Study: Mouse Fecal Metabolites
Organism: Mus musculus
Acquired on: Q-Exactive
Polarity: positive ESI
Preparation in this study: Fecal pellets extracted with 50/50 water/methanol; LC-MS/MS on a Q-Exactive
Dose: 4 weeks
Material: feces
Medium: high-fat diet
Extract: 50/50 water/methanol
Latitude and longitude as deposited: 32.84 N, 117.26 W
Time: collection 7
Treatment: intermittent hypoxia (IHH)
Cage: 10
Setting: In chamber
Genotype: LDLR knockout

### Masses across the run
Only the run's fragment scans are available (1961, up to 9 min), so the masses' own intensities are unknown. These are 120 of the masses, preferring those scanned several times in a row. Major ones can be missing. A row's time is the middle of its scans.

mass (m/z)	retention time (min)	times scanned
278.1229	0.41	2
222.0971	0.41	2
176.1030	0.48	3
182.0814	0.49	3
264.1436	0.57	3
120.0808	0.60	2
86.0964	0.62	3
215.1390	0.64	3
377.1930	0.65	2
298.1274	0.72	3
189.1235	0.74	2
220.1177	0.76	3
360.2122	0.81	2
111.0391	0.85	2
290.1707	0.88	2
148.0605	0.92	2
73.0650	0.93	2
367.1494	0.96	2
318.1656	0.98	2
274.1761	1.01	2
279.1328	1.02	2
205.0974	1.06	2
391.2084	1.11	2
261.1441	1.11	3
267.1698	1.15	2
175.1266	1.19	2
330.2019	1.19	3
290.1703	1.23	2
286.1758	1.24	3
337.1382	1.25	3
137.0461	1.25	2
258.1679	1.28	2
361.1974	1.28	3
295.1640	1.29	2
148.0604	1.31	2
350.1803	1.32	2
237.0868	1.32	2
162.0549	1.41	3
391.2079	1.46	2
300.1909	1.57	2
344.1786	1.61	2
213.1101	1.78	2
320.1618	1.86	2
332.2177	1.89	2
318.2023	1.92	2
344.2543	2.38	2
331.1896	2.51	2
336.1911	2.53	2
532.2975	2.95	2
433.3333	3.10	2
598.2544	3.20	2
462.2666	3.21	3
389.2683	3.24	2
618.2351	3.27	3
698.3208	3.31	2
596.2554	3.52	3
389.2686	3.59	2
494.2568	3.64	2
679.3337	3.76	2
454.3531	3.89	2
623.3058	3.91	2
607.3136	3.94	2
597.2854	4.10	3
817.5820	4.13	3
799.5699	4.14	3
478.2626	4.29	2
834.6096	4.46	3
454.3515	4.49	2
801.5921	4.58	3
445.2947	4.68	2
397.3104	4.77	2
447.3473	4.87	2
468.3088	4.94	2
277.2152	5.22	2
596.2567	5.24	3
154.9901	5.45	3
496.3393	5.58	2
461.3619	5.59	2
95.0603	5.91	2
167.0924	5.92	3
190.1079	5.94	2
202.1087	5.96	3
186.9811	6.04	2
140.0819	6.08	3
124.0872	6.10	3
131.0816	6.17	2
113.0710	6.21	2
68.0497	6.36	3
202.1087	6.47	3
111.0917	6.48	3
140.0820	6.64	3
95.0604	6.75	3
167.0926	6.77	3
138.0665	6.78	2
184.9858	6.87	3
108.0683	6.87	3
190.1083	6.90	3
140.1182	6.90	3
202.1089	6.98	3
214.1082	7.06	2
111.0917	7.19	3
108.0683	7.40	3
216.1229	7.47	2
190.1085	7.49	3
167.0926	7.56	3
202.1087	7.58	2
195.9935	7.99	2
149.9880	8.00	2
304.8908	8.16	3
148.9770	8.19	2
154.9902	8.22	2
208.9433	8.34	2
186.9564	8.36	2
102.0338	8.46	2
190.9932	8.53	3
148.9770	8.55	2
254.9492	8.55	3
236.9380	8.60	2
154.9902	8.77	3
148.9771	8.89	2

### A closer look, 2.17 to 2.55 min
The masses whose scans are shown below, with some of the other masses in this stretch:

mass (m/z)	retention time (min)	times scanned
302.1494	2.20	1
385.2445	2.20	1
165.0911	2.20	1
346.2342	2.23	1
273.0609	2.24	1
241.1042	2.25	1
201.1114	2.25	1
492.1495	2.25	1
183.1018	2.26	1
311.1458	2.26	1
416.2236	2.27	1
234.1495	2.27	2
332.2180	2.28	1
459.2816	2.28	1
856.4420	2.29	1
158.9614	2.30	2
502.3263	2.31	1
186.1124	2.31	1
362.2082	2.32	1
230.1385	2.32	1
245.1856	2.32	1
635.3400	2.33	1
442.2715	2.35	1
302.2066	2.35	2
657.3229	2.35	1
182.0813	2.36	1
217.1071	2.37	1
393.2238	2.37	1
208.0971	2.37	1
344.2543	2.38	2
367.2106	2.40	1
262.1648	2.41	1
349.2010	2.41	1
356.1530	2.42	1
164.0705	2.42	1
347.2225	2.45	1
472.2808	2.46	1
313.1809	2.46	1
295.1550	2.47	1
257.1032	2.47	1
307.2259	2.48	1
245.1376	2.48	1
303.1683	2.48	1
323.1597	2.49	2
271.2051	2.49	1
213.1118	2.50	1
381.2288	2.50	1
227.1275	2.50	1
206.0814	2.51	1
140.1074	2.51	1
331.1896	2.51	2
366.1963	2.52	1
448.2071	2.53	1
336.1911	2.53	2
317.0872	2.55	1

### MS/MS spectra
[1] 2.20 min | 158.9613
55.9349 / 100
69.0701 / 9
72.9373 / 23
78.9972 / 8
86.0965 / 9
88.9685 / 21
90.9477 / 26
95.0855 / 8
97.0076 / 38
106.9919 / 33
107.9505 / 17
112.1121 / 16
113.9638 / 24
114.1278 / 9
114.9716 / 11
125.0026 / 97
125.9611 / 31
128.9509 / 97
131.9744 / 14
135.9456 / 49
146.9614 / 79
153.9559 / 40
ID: Likely inorganic or metal-containing ion.

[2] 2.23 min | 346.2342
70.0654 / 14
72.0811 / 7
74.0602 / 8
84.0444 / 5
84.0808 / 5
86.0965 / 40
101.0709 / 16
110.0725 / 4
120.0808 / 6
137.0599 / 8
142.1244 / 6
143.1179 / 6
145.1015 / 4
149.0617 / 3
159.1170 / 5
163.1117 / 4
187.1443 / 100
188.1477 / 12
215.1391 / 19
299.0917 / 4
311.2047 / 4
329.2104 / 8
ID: Likely formula C16H31N3O5 ([M+H]+, ion C16H32N3O5+). Class: Polypeptides.
Candidates for C16H31N3O5 [M+H]+, with the chance of each:
- Thr-Ile-Ile, CCC(C)C(NC(=O)C(NC(=O)C(N)C(C)O)C(C)CC)C(=O)O, p=13%
- Thr-Ile-Leu, CCC(C)C(NC(=O)C(N)C(C)O)C(=O)NC(CC(C)C)C(=O)O, p=7%
- Thr-Leu-Ile, CCC(C)C(NC(=O)C(CC(C)C)NC(=O)C(N)C(C)O)C(=O)O, p=5%
- none of these, p=75%
Annotated peaks:
- m/z 70.0654 C4H8N+
- m/z 72.0811 C4H10N+
- m/z 74.0602 C3H8NO+
- m/z 84.0444 C4H6NO+
- m/z 84.0808 C5H10N+
- m/z 86.0965 C5H12N+
- m/z 101.0709 C4H9N2O+
- m/z 120.0808 C8H10N+
- m/z 137.0599 C8H9O2+
- m/z 143.1179 C7H15N2O+
- m/z 145.1015 C11H13+
- m/z 159.1170 C12H15+
- m/z 163.1117 C11H15O+
- m/z 187.1443 C9H19N2O2+
- m/z 215.1391 C10H19N2O3+

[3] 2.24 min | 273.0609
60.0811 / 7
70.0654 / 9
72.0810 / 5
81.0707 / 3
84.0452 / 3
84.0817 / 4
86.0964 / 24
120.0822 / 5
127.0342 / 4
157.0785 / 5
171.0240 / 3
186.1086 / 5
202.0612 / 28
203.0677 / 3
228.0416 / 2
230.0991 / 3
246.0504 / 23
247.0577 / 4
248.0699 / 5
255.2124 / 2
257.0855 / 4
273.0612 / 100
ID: Likely formula C12H8N4O4 ([M+H]+, ion C12H9N4O4+).

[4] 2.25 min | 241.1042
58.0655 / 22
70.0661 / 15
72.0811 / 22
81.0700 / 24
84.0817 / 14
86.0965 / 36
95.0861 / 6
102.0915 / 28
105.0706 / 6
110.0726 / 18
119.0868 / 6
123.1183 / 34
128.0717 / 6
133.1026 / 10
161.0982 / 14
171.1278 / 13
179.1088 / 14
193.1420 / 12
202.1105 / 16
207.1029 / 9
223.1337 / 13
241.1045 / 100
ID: Fragments with one fitting formula: 105.0706 C8H9+, 95.0861 C7H11+, 86.0965 C5H12N+, 81.0700 C6H9+. Possible markers: 86.0965 (leucine or isoleucine immonium).

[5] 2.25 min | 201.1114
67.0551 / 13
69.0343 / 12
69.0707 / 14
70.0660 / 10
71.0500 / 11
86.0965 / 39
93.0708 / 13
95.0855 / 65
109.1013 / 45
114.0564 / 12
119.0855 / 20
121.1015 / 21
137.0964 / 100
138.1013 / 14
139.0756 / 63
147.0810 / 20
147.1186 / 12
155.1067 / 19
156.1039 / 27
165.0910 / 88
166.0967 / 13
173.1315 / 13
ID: Neutral losses: 2 H2O to 165.0910, CH2O2 to 155.1067, 3 H2O to 147.0810, CH2O2 + H2O to 137.0964. Fragments with one fitting formula: 137.0964 C9H13O+, 121.1015 C9H13+, 109.1013 C8H13+, 95.0855 C7H11+, 93.0708 C7H9+, 71.0500 C4H7O+, 70.0660 C4H8N+, 69.0707 C5H9+, 69.0343 C4H5O+, 67.0551 C5H7+.

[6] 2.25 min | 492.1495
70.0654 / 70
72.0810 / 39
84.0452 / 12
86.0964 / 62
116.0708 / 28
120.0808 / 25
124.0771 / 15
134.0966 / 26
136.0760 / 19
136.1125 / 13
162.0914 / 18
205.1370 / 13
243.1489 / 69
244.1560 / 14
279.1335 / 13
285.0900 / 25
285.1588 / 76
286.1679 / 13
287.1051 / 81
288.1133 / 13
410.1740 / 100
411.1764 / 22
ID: Fragments with one fitting formula: 136.1125 C9H14N+, 136.0760 C8H10NO+, 134.0966 C9H12N+, 120.0808 C8H10N+, 116.0708 C5H10NO2+, 86.0964 C5H12N+, 84.0452 C4H6NO+, 72.0810 C4H10N+, 70.0654 C4H8N+. Possible markers: 136.0760 (tyrosine immonium), 120.0808 (phenylalanine immonium), 86.0964 (leucine or isoleucine immonium).

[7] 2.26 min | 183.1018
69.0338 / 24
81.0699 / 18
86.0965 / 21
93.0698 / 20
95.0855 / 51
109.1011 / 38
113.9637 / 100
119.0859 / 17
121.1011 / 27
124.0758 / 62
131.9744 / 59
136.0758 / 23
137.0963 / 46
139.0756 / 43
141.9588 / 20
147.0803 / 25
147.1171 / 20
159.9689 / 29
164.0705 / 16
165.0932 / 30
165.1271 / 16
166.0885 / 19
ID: Neutral losses: 2 H2O to 147.0803, CH2O2 to 137.0963, CH2O2 + H2O to 119.0859, C2H2O3 to 109.1011. Fragments with one fitting formula: 121.1011 C9H13+, 119.0859 C9H11+, 109.1011 C8H13+, 95.0855 C7H11+, 93.0698 C7H9+, 81.0699 C6H9+, 69.0338 C4H5O+.

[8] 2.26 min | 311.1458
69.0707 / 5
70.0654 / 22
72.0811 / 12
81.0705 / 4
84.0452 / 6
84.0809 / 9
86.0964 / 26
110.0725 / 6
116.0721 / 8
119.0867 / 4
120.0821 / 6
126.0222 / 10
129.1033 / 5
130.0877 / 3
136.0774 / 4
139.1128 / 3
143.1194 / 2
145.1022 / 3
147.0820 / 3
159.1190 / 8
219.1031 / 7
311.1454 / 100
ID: Tentative composition C12H19N6O4+. The call may need more than this one scan.
Annotated peaks:
- m/z 69.0707 C5H9+
- m/z 70.0654 C4H8N+
- m/z 72.0811 C4H10N+
- m/z 81.0705 C6H9+
- m/z 84.0452 C4H6NO+
- m/z 84.0809 C5H10N+
- m/z 86.0964 C5H12N+
- m/z 311.1454 C12H19N6O4+ precursor

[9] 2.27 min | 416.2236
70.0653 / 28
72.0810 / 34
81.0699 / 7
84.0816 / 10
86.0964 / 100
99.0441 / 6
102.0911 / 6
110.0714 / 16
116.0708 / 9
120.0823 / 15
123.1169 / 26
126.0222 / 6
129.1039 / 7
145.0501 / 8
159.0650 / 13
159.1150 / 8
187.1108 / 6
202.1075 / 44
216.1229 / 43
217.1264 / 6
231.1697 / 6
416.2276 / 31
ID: Fragments with one fitting formula: 123.1169 C9H15+, 116.0708 C5H10NO2+, 86.0964 C5H12N+, 84.0816 C5H10N+, 81.0699 C6H9+, 72.0810 C4H10N+, 70.0653 C4H8N+. Possible markers: 86.0964 (leucine or isoleucine immonium), 70.0653 (proline immonium).

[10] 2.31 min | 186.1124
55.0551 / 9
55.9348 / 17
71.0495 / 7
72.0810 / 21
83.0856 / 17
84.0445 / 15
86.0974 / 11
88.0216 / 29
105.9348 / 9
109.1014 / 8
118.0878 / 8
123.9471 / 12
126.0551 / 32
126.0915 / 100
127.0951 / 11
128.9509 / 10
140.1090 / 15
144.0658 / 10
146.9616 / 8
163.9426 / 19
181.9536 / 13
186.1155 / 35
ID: Likely formula C9H15NO3 ([M+H]+, ion C9H16NO3+).
Annotated peaks:
- m/z 55.0551 C4H7+
- m/z 71.0495 C4H7O+
- m/z 72.0810 C4H10N+
- m/z 83.0856 C6H11+
- m/z 84.0445 C4H6NO+
- m/z 86.0974 C5H12N+
- m/z 109.1014 C8H13+ (CH3NO3 lost)
- m/z 126.0551 C6H8NO2+ (C3H8O lost)
- m/z 126.0915 C7H12NO+ (C2H4O2 lost)
- m/z 144.0658 C6H10NO3+ (C3H6 lost)

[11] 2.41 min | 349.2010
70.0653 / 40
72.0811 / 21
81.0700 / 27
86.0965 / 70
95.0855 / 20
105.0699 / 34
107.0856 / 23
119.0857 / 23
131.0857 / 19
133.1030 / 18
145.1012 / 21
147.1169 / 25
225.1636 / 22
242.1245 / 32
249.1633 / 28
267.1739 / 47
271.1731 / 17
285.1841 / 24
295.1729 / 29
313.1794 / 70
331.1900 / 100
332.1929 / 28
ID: Neutral losses: H2O to 331.1900, 2 H2O to 313.1794, CH2O2 + H2O to 285.1841. Fragments with one fitting formula: 147.1169 C11H15+, 145.1012 C11H13+, 131.0857 C10H11+, 119.0857 C9H11+, 107.0856 C8H11+, 105.0699 C8H9+, 95.0855 C7H11+, 86.0965 C5H12N+, 81.0700 C6H9+, 72.0811 C4H10N+, 70.0653 C4H8N+. Possible markers: 86.0965 (leucine or isoleucine immonium), 70.0653 (proline immonium).

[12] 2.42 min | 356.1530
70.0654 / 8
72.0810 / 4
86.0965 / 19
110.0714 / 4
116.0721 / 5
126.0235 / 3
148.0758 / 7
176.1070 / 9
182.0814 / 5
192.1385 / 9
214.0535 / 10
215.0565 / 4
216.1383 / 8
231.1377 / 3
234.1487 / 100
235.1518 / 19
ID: Fragments with one fitting formula: 86.0965 C5H12N+, 70.0654 C4H8N+. Possible markers: 86.0965 (leucine or isoleucine immonium). Ranked ion formulas (unconfirmed): C17H26NO5S+, score 0.40.

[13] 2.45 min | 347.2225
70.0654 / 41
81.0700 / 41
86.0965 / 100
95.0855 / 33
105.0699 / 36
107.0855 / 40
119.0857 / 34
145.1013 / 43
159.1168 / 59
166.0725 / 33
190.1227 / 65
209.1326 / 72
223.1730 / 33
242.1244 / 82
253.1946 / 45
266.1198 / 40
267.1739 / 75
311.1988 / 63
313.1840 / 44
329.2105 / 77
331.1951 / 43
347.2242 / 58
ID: Fragments with one fitting formula: 159.1168 C12H15+, 145.1013 C11H13+, 119.0857 C9H11+, 107.0855 C8H11+, 105.0699 C8H9+, 95.0855 C7H11+, 86.0965 C5H12N+, 81.0700 C6H9+, 70.0654 C4H8N+. Possible markers: 86.0965 (leucine or isoleucine immonium), 70.0654 (proline immonium).

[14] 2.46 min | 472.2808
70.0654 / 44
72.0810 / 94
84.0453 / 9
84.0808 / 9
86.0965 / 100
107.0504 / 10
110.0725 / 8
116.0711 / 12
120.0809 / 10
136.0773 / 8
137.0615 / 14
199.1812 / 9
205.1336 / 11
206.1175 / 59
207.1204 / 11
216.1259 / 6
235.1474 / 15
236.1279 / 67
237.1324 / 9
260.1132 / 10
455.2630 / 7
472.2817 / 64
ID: Likely formula C26H37N3O5 ([M+H]+, ion C26H38N3O5+). Class: Phenols. This scan alone may not settle the call.
Candidates for C26H37N3O5 [M+H]+, with the chance of each:
- COc1cc(CCC(=O)NCCCN(CCCCN)C(=O)CCc2ccc(O)cc2)ccc1O (in silico), p=10%
- COc1cc(CCC(=O)N(CCCCN)CCCNC(=O)CCc2ccc(O)cc2)ccc1O (in silico), p=4%
- none of these, p=86%
Annotated peaks:
- m/z 70.0654 C4H8N+
- m/z 72.0810 C4H10N+
- m/z 84.0453 C4H6NO+
- m/z 84.0808 C5H10N+
- m/z 86.0965 C5H12N+
- m/z 116.0711 C5H10NO2+
- m/z 120.0809 C8H10N+
- m/z 199.1812 C11H23N2O+
- m/z 205.1336 C12H17N2O+
- m/z 206.1175 C12H16NO2+
- m/z 235.1474 C18H19+
- m/z 236.1279 C13H18NO3+
- m/z 472.2817 C26H38N3O5+ precursor

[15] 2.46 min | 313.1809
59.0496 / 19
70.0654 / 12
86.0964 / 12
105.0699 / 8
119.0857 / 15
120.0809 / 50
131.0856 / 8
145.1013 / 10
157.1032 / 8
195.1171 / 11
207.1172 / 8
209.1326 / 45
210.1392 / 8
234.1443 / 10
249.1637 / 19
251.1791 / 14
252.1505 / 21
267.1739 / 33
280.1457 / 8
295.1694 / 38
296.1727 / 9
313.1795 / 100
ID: Neutral losses: H2O to 295.1694, CH2O2 + H2O to 249.1637. Fragments with one fitting formula: 145.1013 C11H13+, 131.0856 C10H11+, 120.0809 C8H10N+, 119.0857 C9H11+, 105.0699 C8H9+, 86.0964 C5H12N+, 70.0654 C4H8N+, 59.0496 C3H7O+. Possible markers: 120.0809 (phenylalanine immonium), 86.0964 (leucine or isoleucine immonium), 70.0654 (proline immonium).

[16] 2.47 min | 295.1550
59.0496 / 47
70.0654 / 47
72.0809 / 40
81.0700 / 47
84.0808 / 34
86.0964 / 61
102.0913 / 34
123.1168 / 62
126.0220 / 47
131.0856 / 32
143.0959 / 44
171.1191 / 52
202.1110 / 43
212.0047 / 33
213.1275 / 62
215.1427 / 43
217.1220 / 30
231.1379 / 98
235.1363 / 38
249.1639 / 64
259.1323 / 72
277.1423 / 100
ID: Neutral losses: CH2O2 + H2O to 231.1379. Fragments with one fitting formula: 131.0856 C10H11+, 123.1168 C9H15+, 86.0964 C5H12N+, 84.0808 C5H10N+, 81.0700 C6H9+, 72.0809 C4H10N+, 70.0654 C4H8N+, 59.0496 C3H7O+. Possible markers: 86.0964 (leucine or isoleucine immonium), 84.0808 (lysine or pipecolate immonium), 70.0654 (proline immonium).

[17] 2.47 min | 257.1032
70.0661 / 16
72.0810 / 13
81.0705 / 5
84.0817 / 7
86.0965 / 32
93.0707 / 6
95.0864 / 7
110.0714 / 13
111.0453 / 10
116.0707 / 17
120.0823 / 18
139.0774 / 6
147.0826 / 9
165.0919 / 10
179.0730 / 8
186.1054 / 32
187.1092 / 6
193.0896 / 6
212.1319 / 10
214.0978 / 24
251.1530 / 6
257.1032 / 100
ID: Tentative composition C13H13N4O2+.

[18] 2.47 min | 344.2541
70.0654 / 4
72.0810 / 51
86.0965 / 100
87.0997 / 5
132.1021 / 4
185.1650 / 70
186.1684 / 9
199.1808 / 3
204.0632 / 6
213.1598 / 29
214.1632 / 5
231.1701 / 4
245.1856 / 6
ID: Likely formula C17H33N3O4 ([M+H]+, ion C17H34N3O4+). Class: Polypeptides.
Candidates for C17H33N3O4 [M+H]+, with the chance of each:
- Val-Ile-Ile, CCC(C)C(NC(=O)C(NC(=O)C(N)C(C)C)C(C)CC)C(=O)O, p=6%
- Val-Ile-Leu, CCC(C)C(NC(=O)C(N)C(C)C)C(=O)NC(CC(C)C)C(=O)O, p=4%
- Val-Leu-Ile, CCC(C)C(NC(=O)C(CC(C)C)NC(=O)C(N)C(C)C)C(=O)O, p=3%
- none of these, p=87%
Annotated peaks:
- m/z 70.0654 C4H8N+
- m/z 72.0810 C4H10N+
- m/z 86.0965 C5H12N+
- m/z 185.1650 C10H21N2O+
- m/z 213.1598 C11H21N2O2+
- m/z 245.1856 C12H25N2O3+ (C5H9NO lost)

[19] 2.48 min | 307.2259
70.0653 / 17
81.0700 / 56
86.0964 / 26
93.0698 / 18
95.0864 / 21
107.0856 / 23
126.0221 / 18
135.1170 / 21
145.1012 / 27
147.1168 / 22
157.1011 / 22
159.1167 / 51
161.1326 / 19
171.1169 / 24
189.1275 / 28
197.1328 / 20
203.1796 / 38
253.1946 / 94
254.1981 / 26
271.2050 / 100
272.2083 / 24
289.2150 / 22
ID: Neutral losses: H2O to 289.2150, 2 H2O to 271.2050, 3 H2O to 253.1946. Fragments with one fitting formula: 161.1326 C12H17+, 159.1167 C12H15+, 147.1168 C11H15+, 145.1012 C11H13+, 135.1170 C10H15+, 107.0856 C8H11+, 95.0864 C7H11+, 93.0698 C7H9+, 86.0964 C5H12N+, 81.0700 C6H9+, 70.0653 C4H8N+. Possible markers: 86.0964 (leucine or isoleucine immonium), 70.0653 (proline immonium).

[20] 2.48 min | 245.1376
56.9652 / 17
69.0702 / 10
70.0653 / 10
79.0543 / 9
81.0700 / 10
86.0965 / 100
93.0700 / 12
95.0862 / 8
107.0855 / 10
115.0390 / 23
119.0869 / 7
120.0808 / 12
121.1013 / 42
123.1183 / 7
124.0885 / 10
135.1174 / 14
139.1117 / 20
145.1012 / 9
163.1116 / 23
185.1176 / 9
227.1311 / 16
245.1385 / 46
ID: Fragments with one fitting formula: 145.1012 C11H13+, 135.1174 C10H15+, 121.1013 C9H13+, 120.0808 C8H10N+, 115.0390 C5H7O3+, 107.0855 C8H11+, 95.0862 C7H11+, 93.0700 C7H9+, 86.0965 C5H12N+, 81.0700 C6H9+, 79.0543 C6H7+, 70.0653 C4H8N+, 69.0702 C5H9+. Possible markers: 86.0965 (leucine or isoleucine immonium).

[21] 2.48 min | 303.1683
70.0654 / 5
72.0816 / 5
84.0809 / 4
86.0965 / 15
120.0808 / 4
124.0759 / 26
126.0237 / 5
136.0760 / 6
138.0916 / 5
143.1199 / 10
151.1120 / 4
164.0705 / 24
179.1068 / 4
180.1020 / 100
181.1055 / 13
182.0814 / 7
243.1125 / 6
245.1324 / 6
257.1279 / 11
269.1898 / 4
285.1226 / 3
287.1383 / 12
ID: Tentative composition C17H23N2O3+. This scan alone may not settle the call.
Annotated peaks:
- m/z 70.0654 C4H8N+
- m/z 72.0816 C4H10N+
- m/z 84.0809 C5H10N+
- m/z 86.0965 C5H12N+
- m/z 120.0808 C8H10N+
- m/z 124.0759 C7H10NO+
- m/z 136.0760 C8H10NO+
- m/z 138.0916 C8H12NO+
- m/z 164.0705 C9H10NO2+
- m/z 180.1020 C10H14NO2+
- m/z 182.0814 C9H12NO3+
- m/z 243.1125 C14H15N2O2+ (C3H8O lost)
- m/z 257.1279 C15H17N2O2+ (C2H6O lost)
- m/z 287.1383 C16H19N2O3+ (CH4 lost)

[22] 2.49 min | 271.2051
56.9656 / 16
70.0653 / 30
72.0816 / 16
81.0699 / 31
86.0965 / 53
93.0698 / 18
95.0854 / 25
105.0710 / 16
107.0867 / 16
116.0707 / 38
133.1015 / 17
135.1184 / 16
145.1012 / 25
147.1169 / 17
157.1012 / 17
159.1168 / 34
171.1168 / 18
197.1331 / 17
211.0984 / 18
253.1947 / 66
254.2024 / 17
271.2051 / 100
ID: Neutral losses: H2O to 253.1947. Fragments with one fitting formula: 171.1168 C13H15+, 159.1168 C12H15+, 157.1012 C12H13+, 147.1169 C11H15+, 145.1012 C11H13+, 133.1015 C10H13+, 95.0854 C7H11+, 93.0698 C7H9+, 81.0699 C6H9+, 70.0653 C4H8N+. Possible markers: 70.0653 (proline immonium).

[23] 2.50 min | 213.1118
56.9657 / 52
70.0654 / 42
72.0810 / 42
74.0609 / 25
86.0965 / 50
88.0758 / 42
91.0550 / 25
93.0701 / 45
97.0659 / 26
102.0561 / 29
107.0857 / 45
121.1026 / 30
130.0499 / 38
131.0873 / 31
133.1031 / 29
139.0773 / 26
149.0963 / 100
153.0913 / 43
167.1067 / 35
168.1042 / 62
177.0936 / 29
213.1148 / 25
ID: Neutral losses: CH2O2 to 167.1067, C2H4O2 to 153.0913, CH2O2 + H2O to 149.0963. Fragments with one fitting formula: 149.0963 C10H13O+, 107.0857 C8H11+, 93.0701 C7H9+, 91.0550 C7H7+, 88.0758 C4H10NO+, 74.0609 C3H8NO+, 72.0810 C4H10N+, 70.0654 C4H8N+. Possible markers: 91.0550 (benzyl or tropylium), 70.0654 (proline immonium).

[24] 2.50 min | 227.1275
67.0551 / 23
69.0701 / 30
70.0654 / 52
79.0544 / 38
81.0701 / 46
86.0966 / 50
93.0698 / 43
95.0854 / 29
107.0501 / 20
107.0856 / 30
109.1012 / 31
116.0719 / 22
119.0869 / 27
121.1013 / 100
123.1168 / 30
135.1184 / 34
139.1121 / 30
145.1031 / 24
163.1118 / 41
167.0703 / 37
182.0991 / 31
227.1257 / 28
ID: Neutral losses: CH2O2 + H2O to 163.1118, C5H8O4 to 95.0854, C6H10O4 to 81.0701. Fragments with one fitting formula: 139.1121 C9H15O+, 123.1168 C9H15+, 121.1013 C9H13+, 109.1012 C8H13+, 107.0856 C8H11+, 107.0501 C7H7O+, 95.0854 C7H11+, 93.0698 C7H9+, 86.0966 C5H12N+, 81.0701 C6H9+, 79.0544 C6H7+, 70.0654 C4H8N+, 69.0701 C5H9+, 67.0551 C5H7+. Possible markers: 86.0966 (leucine or isoleucine immonium), 70.0654 (proline immonium).

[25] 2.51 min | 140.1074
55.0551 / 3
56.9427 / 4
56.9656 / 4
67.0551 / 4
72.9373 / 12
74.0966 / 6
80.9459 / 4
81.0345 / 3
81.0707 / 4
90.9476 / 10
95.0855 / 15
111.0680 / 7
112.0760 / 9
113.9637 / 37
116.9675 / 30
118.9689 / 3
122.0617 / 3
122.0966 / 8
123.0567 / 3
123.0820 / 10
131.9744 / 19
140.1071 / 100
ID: Tentative composition C8H14NO+.

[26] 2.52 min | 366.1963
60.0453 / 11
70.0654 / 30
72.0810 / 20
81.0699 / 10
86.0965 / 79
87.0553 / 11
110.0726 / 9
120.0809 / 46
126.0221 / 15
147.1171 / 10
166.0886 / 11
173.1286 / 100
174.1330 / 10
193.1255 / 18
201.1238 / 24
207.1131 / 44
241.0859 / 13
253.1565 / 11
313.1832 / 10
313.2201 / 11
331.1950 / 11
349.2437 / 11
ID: Fragments with one fitting formula: 147.1171 C11H15+, 120.0809 C8H10N+, 87.0553 C3H7N2O+, 86.0965 C5H12N+, 81.0699 C6H9+, 72.0810 C4H10N+, 70.0654 C4H8N+, 60.0453 C2H6NO+. Possible markers: 120.0809 (phenylalanine immonium), 86.0965 (leucine or isoleucine immonium), 70.0654 (proline immonium).

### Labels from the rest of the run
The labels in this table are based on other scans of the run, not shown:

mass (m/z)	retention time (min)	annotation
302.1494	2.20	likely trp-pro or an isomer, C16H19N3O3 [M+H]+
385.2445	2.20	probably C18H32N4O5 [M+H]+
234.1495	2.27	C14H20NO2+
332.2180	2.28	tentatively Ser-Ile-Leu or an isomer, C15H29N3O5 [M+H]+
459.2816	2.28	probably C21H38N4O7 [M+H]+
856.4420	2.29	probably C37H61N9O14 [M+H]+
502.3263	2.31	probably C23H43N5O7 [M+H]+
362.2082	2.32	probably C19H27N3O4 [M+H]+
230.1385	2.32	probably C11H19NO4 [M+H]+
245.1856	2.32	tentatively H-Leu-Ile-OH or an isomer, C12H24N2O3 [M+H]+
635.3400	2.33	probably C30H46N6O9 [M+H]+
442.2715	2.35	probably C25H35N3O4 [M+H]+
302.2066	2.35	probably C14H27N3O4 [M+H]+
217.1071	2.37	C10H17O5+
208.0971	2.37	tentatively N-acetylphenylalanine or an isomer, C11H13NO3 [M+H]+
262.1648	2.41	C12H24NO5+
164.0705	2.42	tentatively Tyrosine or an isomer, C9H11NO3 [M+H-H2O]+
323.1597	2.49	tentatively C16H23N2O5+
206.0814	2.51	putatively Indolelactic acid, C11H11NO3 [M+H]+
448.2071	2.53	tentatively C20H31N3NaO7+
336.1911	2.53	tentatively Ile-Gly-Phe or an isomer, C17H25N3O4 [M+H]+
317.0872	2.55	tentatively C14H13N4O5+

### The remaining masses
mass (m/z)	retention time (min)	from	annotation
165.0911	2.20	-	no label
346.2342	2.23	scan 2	probably C16H31N3O5 [M+H]+
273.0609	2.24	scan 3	probably C12H8N4O4 [M+H]+
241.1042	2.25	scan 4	no label
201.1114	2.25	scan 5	no label
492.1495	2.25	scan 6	no label
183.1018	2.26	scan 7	no label
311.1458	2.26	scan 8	tentatively C12H19N6O4+
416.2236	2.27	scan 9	no label
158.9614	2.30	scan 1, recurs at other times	probably an inorganic or metal-containing ion (perhaps background, or a peak's tail)
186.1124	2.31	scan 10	probably C9H15NO3 [M+H]+
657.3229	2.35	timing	probably [M+Na]+ of the molecule that gives 635.3400 (C30H46N6O9)
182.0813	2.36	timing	probably [M+H]+ of the molecule that gives 164.0705 (tentatively Tyrosine or an isomer)
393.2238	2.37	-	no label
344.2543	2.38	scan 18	probably C17H33N3O4 [M+H]+
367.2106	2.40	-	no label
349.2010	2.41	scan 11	no label
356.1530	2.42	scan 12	no label
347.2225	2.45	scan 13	no label
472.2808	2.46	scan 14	probably C26H37N3O5 [M+H]+
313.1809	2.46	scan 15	no label
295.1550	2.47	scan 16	no label
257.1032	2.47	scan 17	tentatively C13H13N4O2+
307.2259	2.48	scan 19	no label
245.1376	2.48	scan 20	no label
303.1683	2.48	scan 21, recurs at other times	tentatively C17H23N2O3+ (perhaps background, or a peak's tail)
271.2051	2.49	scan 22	no label
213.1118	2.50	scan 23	no label
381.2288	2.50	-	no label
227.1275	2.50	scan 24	no label
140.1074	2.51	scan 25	tentatively C8H14NO+
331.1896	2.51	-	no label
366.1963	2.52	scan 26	no label

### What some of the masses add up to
- At 2.33 min, 2 masses probably come from one molecule, C30H46N6O9: 635.3400 [M+H]+ and 657.3229 [M+Na]+.
- At 2.42 min, 2 masses probably come from one molecule, tentatively Tyrosine or an isomer (C9H11NO3): 164.0705 [M+H-H2O]+ and 182.0813 [M+H]+.